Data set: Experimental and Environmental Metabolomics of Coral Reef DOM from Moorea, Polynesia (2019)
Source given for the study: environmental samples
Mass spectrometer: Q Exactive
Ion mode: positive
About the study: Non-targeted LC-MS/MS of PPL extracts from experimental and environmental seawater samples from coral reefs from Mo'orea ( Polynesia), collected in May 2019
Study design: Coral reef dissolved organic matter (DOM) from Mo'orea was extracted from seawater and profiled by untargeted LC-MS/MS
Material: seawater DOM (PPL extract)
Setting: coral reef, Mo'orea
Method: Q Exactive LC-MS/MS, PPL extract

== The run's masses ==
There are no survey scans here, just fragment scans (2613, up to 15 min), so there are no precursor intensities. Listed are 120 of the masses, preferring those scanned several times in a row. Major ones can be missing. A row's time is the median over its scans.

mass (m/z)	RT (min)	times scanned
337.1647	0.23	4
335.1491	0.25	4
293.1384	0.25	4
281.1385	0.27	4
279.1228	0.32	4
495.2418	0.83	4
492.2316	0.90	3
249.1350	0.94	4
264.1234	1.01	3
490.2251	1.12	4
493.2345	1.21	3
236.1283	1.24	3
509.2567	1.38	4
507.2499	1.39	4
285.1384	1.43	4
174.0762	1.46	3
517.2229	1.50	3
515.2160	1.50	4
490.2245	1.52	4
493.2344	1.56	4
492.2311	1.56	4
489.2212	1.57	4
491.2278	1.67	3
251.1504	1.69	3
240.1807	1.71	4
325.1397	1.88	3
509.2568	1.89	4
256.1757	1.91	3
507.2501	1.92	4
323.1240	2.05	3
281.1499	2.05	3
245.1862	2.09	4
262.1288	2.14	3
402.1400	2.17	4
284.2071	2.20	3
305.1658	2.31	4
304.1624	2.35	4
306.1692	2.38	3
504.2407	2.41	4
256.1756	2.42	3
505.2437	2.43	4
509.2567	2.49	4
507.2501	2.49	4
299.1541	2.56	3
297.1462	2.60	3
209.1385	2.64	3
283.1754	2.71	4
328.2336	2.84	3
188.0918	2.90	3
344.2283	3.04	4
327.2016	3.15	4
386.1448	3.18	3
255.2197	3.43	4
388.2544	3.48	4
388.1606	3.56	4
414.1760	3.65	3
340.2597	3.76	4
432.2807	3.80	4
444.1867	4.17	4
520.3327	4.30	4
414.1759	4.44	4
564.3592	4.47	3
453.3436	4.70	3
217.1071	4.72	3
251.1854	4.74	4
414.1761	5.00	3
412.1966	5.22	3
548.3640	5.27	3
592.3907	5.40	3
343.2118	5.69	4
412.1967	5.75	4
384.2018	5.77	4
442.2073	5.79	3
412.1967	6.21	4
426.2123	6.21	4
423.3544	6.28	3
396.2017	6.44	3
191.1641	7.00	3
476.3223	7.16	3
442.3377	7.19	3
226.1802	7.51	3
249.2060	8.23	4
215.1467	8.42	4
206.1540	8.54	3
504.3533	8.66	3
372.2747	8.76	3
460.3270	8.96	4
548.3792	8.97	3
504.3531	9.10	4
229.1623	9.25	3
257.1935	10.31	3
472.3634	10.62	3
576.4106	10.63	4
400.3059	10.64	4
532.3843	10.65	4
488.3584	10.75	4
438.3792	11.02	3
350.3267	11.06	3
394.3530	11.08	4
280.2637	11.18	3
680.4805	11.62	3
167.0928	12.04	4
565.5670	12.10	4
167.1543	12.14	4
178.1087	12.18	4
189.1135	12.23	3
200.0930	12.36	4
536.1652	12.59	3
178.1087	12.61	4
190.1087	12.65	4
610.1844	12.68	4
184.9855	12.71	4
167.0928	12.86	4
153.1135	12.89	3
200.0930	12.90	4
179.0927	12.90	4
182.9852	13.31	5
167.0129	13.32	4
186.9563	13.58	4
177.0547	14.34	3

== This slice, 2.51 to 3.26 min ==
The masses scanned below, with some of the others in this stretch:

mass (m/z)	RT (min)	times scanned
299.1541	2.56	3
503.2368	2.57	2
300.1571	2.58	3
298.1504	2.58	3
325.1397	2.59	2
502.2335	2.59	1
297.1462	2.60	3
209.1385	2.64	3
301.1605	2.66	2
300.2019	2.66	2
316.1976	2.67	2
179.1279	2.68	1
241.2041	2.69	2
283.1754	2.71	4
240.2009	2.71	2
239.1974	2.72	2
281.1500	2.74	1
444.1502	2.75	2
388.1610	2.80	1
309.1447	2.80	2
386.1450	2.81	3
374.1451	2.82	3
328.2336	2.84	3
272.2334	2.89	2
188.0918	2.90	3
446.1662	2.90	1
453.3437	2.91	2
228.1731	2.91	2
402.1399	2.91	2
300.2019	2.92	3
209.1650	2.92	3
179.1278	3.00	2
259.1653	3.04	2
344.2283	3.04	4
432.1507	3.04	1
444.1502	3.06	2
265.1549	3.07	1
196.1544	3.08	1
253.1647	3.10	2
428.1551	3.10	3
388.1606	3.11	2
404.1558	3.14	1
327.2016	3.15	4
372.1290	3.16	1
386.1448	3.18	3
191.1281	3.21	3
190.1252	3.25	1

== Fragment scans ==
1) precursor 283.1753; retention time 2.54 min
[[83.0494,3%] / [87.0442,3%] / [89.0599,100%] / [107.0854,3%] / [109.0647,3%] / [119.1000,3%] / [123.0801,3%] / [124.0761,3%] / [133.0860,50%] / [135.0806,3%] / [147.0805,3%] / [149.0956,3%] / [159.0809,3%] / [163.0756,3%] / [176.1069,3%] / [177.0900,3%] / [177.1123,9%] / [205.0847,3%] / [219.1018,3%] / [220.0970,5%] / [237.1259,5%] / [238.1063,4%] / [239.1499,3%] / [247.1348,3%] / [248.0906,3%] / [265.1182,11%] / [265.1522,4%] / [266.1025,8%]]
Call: [M+H]+ of C12H26O7, probably Hexaethylene glycol, OCCOCCOCCOCCOCCOCCO.
Ranked candidates for C12H26O7 [M+H]+:
  Hexaethylene glycol, OCCOCCOCCOCCOCCOCCO: 0.81
  something else: 0.19
Peak assignments:
  m/z 89.0599 C4H9O2+ (piece *CCOCCO)
  m/z 133.0860 C6H13O3+ (piece *CCOCCOCCO)
  m/z 177.1123 C8H17O4+ (piece *CCOCCOCCOCCO)

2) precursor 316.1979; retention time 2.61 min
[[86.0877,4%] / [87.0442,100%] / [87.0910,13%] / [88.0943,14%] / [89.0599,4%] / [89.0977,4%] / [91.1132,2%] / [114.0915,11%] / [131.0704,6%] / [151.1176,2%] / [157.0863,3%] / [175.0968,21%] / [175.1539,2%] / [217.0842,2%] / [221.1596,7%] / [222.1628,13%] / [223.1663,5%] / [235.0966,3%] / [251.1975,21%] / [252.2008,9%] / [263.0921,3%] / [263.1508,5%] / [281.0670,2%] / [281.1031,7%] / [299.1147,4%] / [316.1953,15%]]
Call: Fragments with one fitting formula: 114.0915 C6H12NO+, 87.0442 C4H7O2+.

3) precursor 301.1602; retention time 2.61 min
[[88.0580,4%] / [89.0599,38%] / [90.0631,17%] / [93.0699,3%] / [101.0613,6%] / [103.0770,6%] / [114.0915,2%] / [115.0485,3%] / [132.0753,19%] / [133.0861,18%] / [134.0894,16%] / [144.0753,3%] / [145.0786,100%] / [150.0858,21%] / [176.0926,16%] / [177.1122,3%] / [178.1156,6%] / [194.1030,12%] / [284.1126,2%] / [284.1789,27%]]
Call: Fragments with one fitting formula: 133.0861 C6H13O3+, 89.0599 C4H9O2+. Often a marker: 133.0861 (polyethylene glycol unit), 89.0599 (polyethylene glycol unit); isomers are possible.

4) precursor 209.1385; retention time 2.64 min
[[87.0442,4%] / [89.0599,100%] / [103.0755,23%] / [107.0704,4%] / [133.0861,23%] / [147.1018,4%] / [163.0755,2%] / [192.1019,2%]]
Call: [M+H]+ of C9H20O5, probably COCCOCCOCCOCCO.
Ranked candidates for C9H20O5 [M+H]+:
  COCCOCCOCCOCCO: 0.80
  something else: 0.20
Peak assignments:
  m/z 89.0599 C4H9O2+
  m/z 103.0755 C5H11O2+ (piece *CCOCCOC)
  m/z 133.0861 C6H13O3+

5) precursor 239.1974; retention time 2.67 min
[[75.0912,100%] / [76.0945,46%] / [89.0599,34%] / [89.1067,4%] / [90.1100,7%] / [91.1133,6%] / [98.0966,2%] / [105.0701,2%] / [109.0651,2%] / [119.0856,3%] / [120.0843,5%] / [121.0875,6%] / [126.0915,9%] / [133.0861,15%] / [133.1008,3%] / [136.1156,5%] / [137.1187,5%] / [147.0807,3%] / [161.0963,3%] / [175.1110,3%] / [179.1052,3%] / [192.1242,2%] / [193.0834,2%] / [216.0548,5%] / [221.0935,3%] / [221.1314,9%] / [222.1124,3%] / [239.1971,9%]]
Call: Fragments with one fitting formula: 89.0599 C4H9O2+. Often a marker: 89.0599 (polyethylene glycol unit); isomers are possible.

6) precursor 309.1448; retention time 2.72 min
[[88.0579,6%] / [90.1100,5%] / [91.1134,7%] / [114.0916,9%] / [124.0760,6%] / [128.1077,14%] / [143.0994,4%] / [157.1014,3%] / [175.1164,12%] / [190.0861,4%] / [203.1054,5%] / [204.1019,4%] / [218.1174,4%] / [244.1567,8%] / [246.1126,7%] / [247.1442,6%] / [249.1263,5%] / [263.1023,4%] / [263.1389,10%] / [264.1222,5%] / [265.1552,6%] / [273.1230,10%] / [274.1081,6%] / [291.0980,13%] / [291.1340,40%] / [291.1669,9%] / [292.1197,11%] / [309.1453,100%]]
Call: Likely formula C15H20N2O5 ([M+H]+, ion C15H21N2O5+).
Peak assignments:
  m/z 114.0916 C6H12NO+
  m/z 124.0760 C7H10NO+
  m/z 128.1077 C7H14NO+
  m/z 157.1014 C12H13+
  m/z 190.0861 C11H12NO2+
  m/z 204.1019 C12H14NO2+
  m/z 218.1174 C13H16NO2+
  m/z 246.1126 C14H16NO3+
  m/z 247.1442 C14H19N2O2+
  m/z 263.1023 C13H15N2O4+
  m/z 263.1389 C14H19N2O3+
  m/z 265.1552 C14H21N2O3+
  m/z 273.1230 C15H17N2O3+
  m/z 274.1081 C15H16NO4+
  m/z 291.1340 C15H19N2O4+
  m/z 309.1453 precursor

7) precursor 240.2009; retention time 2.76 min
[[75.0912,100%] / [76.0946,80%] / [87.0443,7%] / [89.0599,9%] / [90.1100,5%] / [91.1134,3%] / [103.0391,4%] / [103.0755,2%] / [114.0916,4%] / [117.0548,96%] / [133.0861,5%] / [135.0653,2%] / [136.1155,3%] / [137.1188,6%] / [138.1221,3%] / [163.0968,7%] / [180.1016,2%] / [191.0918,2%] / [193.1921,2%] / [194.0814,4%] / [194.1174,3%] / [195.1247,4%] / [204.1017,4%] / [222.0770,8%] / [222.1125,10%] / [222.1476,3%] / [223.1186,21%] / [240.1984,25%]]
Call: Fragments with one fitting formula: 75.0912 C3H11N2+.

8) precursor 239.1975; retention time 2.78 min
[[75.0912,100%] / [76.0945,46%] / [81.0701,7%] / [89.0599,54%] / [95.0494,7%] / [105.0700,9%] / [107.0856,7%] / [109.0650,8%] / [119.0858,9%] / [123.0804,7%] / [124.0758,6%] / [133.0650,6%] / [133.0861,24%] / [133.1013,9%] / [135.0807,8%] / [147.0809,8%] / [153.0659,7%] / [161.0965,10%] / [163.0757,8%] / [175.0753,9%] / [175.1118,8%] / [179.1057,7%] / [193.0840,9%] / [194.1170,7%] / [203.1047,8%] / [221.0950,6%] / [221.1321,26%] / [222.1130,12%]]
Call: Fragments with one fitting formula: 89.0599 C4H9O2+, 75.0912 C3H11N2+. Often a marker: 89.0599 (polyethylene glycol unit); isomers are possible.

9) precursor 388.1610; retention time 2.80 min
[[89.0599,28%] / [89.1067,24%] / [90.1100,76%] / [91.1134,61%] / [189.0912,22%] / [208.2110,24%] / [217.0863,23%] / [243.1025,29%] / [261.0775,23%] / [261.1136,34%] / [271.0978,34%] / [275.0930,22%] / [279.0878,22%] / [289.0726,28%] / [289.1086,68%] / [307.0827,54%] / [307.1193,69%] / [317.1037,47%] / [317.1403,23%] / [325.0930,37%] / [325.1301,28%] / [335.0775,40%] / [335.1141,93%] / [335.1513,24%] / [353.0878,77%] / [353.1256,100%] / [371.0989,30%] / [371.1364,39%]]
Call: Likely formula C17H22O9 ([M+NH4]+, ion C17H26NO9+).

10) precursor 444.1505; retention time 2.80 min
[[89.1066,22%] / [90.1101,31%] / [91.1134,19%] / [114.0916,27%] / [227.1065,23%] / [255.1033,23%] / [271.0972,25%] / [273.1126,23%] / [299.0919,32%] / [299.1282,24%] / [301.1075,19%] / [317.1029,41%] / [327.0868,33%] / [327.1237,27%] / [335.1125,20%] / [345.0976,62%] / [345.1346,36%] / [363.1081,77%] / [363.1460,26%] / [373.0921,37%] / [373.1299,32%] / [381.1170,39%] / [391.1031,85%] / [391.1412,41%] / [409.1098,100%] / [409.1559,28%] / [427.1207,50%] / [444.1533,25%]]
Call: Ion formula C19H26NO11+; adduct and structure open.
Peak assignments:
  m/z 227.1065 C15H15O2+
  m/z 271.0972 C16H15O4+
  m/z 273.1126 C16H17O4+
  m/z 299.0919 C17H15O5+
  m/z 299.1282 C18H19O4+
  m/z 301.1075 C17H17O5+
  m/z 317.1029 C17H17O6+
  m/z 327.0868 C18H15O6+
  m/z 335.1125 C17H19O7+
  m/z 345.0976 C18H17O7+
  m/z 363.1081 C18H19O8+
  m/z 373.0921 C19H17O8+
  m/z 391.1031 C19H19O9+
  m/z 444.1533 precursor

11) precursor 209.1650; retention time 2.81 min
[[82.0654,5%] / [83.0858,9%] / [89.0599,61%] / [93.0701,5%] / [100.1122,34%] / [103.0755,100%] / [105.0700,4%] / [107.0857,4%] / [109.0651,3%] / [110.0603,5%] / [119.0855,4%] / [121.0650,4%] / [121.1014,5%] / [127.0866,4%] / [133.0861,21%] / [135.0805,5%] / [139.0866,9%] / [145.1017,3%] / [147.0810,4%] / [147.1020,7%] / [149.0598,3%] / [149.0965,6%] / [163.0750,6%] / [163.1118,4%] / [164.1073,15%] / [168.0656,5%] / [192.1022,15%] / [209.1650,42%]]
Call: Ion formula C12H21N2O+; adduct and structure open. A better scan would help confirm this. Much of the strong signal is not assigned to this ion.

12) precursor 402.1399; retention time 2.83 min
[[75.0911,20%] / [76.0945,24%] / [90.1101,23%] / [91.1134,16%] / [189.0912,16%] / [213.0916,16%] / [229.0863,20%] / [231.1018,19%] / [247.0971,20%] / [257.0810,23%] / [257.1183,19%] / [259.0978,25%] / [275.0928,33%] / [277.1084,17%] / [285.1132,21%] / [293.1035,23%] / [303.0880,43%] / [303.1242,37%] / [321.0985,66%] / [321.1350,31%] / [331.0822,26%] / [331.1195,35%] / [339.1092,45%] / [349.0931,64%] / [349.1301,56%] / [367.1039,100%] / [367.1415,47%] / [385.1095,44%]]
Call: Likely formula C17H20O10 ([M+NH4]+, ion C17H24NO10+).

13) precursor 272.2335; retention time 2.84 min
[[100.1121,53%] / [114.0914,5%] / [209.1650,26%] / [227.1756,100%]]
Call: Ion formula probably C14H30N3O2+. A better scan would help confirm this.
Peak assignments:
  m/z 100.1121 C6H14N+
  m/z 114.0914 C6H12NO+
  m/z 209.1650 C12H21N2O+
  m/z 227.1756 C12H23N2O2+

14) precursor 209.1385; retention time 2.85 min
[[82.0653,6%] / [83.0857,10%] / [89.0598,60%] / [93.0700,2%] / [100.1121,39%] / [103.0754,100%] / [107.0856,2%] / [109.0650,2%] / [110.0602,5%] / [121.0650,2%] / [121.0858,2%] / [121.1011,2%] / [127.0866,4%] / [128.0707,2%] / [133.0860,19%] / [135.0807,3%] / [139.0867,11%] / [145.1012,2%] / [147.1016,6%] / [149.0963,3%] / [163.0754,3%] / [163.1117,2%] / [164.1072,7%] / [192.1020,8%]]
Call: Tentatively COCCOCCOCCOCCO (C9H20O5, [M+H]+).
Ranked candidates for C9H20O5 [M+H]+:
  COCCOCCOCCOCCO: 0.57
  something else: 0.43
Peak assignments:
  m/z 83.0857 C6H11+
  m/z 89.0598 C4H9O2+
  m/z 103.0754 C5H11O2+
  m/z 133.0860 C6H13O3+
  m/z 147.1016 C7H15O3+

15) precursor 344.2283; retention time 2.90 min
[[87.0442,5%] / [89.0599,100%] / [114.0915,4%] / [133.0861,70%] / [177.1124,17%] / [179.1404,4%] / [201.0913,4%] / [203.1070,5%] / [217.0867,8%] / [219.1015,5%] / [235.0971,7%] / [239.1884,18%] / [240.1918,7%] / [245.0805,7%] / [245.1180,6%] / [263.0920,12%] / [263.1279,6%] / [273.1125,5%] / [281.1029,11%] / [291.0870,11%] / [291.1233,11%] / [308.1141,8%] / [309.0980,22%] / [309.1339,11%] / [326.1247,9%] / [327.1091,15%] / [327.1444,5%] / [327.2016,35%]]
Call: [M+NH4]+ of C14H30O8; probably heptaethylene glycol, OCCOCCOCCOCCOCCOCCOCCO or a near isomer.
Ranked candidates for C14H30O8 [M+NH4]+:
  heptaethylene glycol, OCCOCCOCCOCCOCCOCCOCCO: 0.15
  something else: 0.85
Peak assignments:
  m/z 87.0442 C4H7O2+
  m/z 89.0599 C4H9O2+
  m/z 133.0861 C6H13O3+
  m/z 177.1124 C8H17O4+
  m/z 327.2016 C14H31O8+

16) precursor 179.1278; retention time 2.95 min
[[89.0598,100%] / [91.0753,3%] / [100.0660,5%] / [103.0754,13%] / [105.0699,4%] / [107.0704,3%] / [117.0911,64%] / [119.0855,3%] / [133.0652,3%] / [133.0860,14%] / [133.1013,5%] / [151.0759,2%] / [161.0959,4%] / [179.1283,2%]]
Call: Tentatively 2-[2-(2-Ethoxyethoxy)ethoxy]ethanol, CCOCCOCCOCCO (C8H18O4, [M+H]+).
Ranked candidates for C8H18O4 [M+H]+:
  2-[2-(2-Ethoxyethoxy)ethoxy]ethanol, CCOCCOCCOCCO: 0.59
  2-(2-(2-ethoxyethoxy)ethoxy)ethanol, COCCOCCOCCOC: 0.10
  something else: 0.31
Peak assignments:
  m/z 89.0598 C4H9O2+
  m/z 103.0754 C5H11O2+
  m/z 117.0911 C6H13O2+
  m/z 133.0860 C6H13O3+
  m/z 179.1283 precursor

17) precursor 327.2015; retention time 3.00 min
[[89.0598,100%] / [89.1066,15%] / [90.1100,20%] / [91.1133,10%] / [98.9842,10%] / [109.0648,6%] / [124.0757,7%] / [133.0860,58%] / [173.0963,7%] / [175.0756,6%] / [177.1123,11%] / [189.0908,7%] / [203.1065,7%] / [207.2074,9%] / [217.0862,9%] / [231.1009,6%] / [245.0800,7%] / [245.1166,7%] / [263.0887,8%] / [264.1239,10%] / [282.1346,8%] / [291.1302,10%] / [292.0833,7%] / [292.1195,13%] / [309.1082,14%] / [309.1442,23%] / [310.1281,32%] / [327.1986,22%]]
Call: C14H30O8, seen as [M+H]+; assigned to heptaethylene glycol, OCCOCCOCCOCCOCCOCCOCCO. A better scan would help confirm this.
Ranked candidates for C14H30O8 [M+H]+:
  heptaethylene glycol, OCCOCCOCCOCCOCCOCCOCCO: 0.93
  something else: 0.07
Peak assignments:
  m/z 89.0598 C4H9O2+ (piece *CCOCCO)
  m/z 109.0648 C7H9O+
  m/z 133.0860 C6H13O3+ (piece *CCOCCOCCO)
  m/z 173.0963 C12H13O+
  m/z 175.0756 C11H11O2+
  m/z 177.1123 C8H17O4+ (piece *CCOCCOCCOCCO)
  m/z 327.1986 precursor

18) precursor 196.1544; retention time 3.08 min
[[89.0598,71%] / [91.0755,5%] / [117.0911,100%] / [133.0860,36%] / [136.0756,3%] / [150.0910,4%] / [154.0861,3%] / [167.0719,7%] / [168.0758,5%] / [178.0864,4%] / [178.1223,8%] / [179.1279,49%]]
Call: Comes out with scan 16, and together they fit one molecule, C8H18O4, as [M+H]+ there and [M+NH4]+ here. [M+NH4]+ of C8H18O4, probably 2-[2-(2-Ethoxyethoxy)ethoxy]ethanol, CCOCCOCCOCCO.
Ranked candidates for C8H18O4 [M+NH4]+:
  2-[2-(2-Ethoxyethoxy)ethoxy]ethanol, CCOCCOCCOCCO: 0.73
  something else: 0.27
Peak assignments:
  m/z 89.0598 C4H9O2+
  m/z 91.0755 C4H11O2+
  m/z 117.0911 C6H13O2+ (piece *CCOCCOCC)
  m/z 133.0860 C6H13O3+
  m/z 179.1279 C8H19O4+

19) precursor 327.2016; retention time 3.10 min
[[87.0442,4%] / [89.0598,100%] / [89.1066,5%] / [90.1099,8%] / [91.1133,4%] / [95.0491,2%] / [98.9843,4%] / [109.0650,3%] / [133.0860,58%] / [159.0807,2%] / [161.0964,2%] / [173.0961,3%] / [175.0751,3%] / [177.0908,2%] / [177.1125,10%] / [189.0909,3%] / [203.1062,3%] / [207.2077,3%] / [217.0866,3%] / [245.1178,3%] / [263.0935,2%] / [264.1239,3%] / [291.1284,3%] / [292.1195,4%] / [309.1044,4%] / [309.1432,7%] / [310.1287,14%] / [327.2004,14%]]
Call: [M+H]+ of C14H30O8; a weak lead is heptaethylene glycol, OCCOCCOCCOCCOCCOCCOCCO or something close to it.
Ranked candidates for C14H30O8 [M+H]+:
  heptaethylene glycol, OCCOCCOCCOCCOCCOCCOCCO: 0.14
  something else: 0.86
Peak assignments:
  m/z 89.0598 C4H9O2+
  m/z 133.0860 C6H13O3+
  m/z 177.1125 C8H17O4+
  m/z 327.2004 precursor

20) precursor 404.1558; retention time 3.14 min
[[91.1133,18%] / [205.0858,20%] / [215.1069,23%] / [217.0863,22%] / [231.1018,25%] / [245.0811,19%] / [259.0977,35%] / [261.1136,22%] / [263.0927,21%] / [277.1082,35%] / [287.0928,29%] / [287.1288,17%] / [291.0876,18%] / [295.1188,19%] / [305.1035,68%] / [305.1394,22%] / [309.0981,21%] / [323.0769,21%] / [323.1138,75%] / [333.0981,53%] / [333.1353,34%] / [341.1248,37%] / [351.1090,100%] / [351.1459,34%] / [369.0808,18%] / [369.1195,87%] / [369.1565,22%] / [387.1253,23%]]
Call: Likely formula C17H22O10 ([M+NH4]+, ion C17H26NO10+).
Peak assignments:
  m/z 205.0858 C12H13O3+
  m/z 215.1069 C14H15O2+
  m/z 217.0863 C13H13O3+
  m/z 231.1018 C14H15O3+
  m/z 245.0811 C14H13O4+
  m/z 277.1082 C15H17O5+
  m/z 295.1188 C15H19O6+
  m/z 309.0981 C15H17O7+
  m/z 323.0769 C15H15O8+
  m/z 323.1138 C16H19O7+
  m/z 333.0981 C17H17O7+
  m/z 369.1195 C17H21O9+

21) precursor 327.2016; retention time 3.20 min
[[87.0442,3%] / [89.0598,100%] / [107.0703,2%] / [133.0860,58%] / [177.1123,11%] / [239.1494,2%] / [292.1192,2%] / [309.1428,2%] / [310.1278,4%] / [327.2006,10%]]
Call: [M+H]+ of C14H30O8; a weak lead is heptaethylene glycol, OCCOCCOCCOCCOCCOCCOCCO or something close to it.
Ranked candidates for C14H30O8 [M+H]+:
  heptaethylene glycol, OCCOCCOCCOCCOCCOCCOCCO: 0.14
  something else: 0.86
Peak assignments:
  m/z 89.0598 C4H9O2+
  m/z 133.0860 C6H13O3+
  m/z 177.1123 C8H17O4+
  m/z 327.2006 precursor

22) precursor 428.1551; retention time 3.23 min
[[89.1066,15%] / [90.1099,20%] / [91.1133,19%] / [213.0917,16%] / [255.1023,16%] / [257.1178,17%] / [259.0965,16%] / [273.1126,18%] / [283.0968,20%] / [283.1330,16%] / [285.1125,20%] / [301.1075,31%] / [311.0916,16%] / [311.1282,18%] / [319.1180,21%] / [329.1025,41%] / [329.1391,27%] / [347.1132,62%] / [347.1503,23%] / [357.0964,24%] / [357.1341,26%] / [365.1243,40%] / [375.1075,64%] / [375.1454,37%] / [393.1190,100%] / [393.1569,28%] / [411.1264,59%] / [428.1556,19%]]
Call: Likely formula C19H22O10 ([M+NH4]+, ion C19H26NO10+).
Peak assignments:
  m/z 213.0917 C14H13O2+
  m/z 255.1023 C16H15O3+
  m/z 257.1178 C16H17O3+
  m/z 259.0965 C15H15O4+
  m/z 273.1126 C16H17O4+
  m/z 283.0968 C17H15O4+
  m/z 283.1330 C18H19O3+
  m/z 285.1125 C17H17O4+
  m/z 301.1075 C17H17O5+
  m/z 311.0916 C18H15O5+
  m/z 319.1180 C17H19O6+
  m/z 329.1025 C18H17O6+
  m/z 347.1132 C18H19O7+
  m/z 357.0964 C19H17O7+
  m/z 365.1243 C18H21O8+
  m/z 375.1075 C19H19O8+
  m/z 393.1190 C19H21O9+
  m/z 428.1556 precursor

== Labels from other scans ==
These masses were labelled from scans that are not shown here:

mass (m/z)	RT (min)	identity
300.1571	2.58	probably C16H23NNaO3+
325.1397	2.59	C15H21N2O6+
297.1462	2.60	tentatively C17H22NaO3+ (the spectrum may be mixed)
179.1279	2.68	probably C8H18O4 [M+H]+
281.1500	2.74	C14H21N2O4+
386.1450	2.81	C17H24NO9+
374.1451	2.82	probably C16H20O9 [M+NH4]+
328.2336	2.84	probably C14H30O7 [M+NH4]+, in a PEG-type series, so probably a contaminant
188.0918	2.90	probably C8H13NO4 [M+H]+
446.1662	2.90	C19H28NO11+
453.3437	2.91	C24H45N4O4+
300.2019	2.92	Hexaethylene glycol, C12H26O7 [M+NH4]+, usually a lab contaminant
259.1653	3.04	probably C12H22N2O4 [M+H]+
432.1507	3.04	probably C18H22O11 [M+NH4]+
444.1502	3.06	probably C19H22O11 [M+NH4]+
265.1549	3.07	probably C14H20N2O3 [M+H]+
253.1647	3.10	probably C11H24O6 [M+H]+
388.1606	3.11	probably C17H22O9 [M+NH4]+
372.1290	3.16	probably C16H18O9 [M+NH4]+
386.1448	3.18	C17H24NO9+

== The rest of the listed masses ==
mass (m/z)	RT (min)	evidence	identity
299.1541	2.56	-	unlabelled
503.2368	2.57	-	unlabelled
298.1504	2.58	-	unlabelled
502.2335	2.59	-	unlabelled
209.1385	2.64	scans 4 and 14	likely COCCOCCOCCOCCO, C9H20O5 [M+H]+, usually a lab contaminant
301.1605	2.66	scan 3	unlabelled
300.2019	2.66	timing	probably [M+NH4]+ of the molecule that gives 283.1754 (likely Hexaethylene glycol), usually a lab contaminant
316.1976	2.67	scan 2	unlabelled
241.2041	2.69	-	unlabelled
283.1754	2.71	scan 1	likely Hexaethylene glycol, C12H26O7 [M+H]+, usually a lab contaminant
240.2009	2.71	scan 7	unlabelled
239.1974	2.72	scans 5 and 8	unlabelled
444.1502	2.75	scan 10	C19H26NO11+
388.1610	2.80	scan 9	probably C17H22O9 [M+NH4]+
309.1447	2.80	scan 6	probably C15H20N2O5 [M+H]+
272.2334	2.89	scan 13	tentatively C14H30N3O2+
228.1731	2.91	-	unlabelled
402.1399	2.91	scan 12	probably C17H20O10 [M+NH4]+
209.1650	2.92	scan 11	probably C12H21N2O+ (the spectrum may be mixed)
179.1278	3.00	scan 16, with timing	probably [M+H]+ of the molecule that gives 196.1544 (likely 2-[2-(2-Ethoxyethoxy)ethoxy]ethanol), usually a lab contaminant
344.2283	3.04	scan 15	likely heptaethylene glycol or an isomer, C14H30O8 [M+NH4]+, usually a lab contaminant
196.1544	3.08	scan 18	likely 2-[2-(2-Ethoxyethoxy)ethoxy]ethanol, C8H18O4 [M+NH4]+, usually a lab contaminant
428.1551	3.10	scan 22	probably C19H22O10 [M+NH4]+
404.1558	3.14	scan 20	probably C17H22O10 [M+NH4]+
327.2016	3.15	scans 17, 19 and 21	likely heptaethylene glycol, C14H30O8 [M+H]+, usually a lab contaminant
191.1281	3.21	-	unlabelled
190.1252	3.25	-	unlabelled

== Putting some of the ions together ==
- At 2.71 min, 2 masses probably come from one molecule, likely Hexaethylene glycol (C12H26O7), usually a lab contaminant: 283.1754 [M+H]+ and 300.2019 [M+NH4]+.
- At 3.08 min, 2 masses probably come from one molecule, likely 2-[2-(2-Ethoxyethoxy)ethoxy]ethanol (C8H18O4), usually a lab contaminant: 196.1544 [M+NH4]+ and 179.1278 [M+H]+.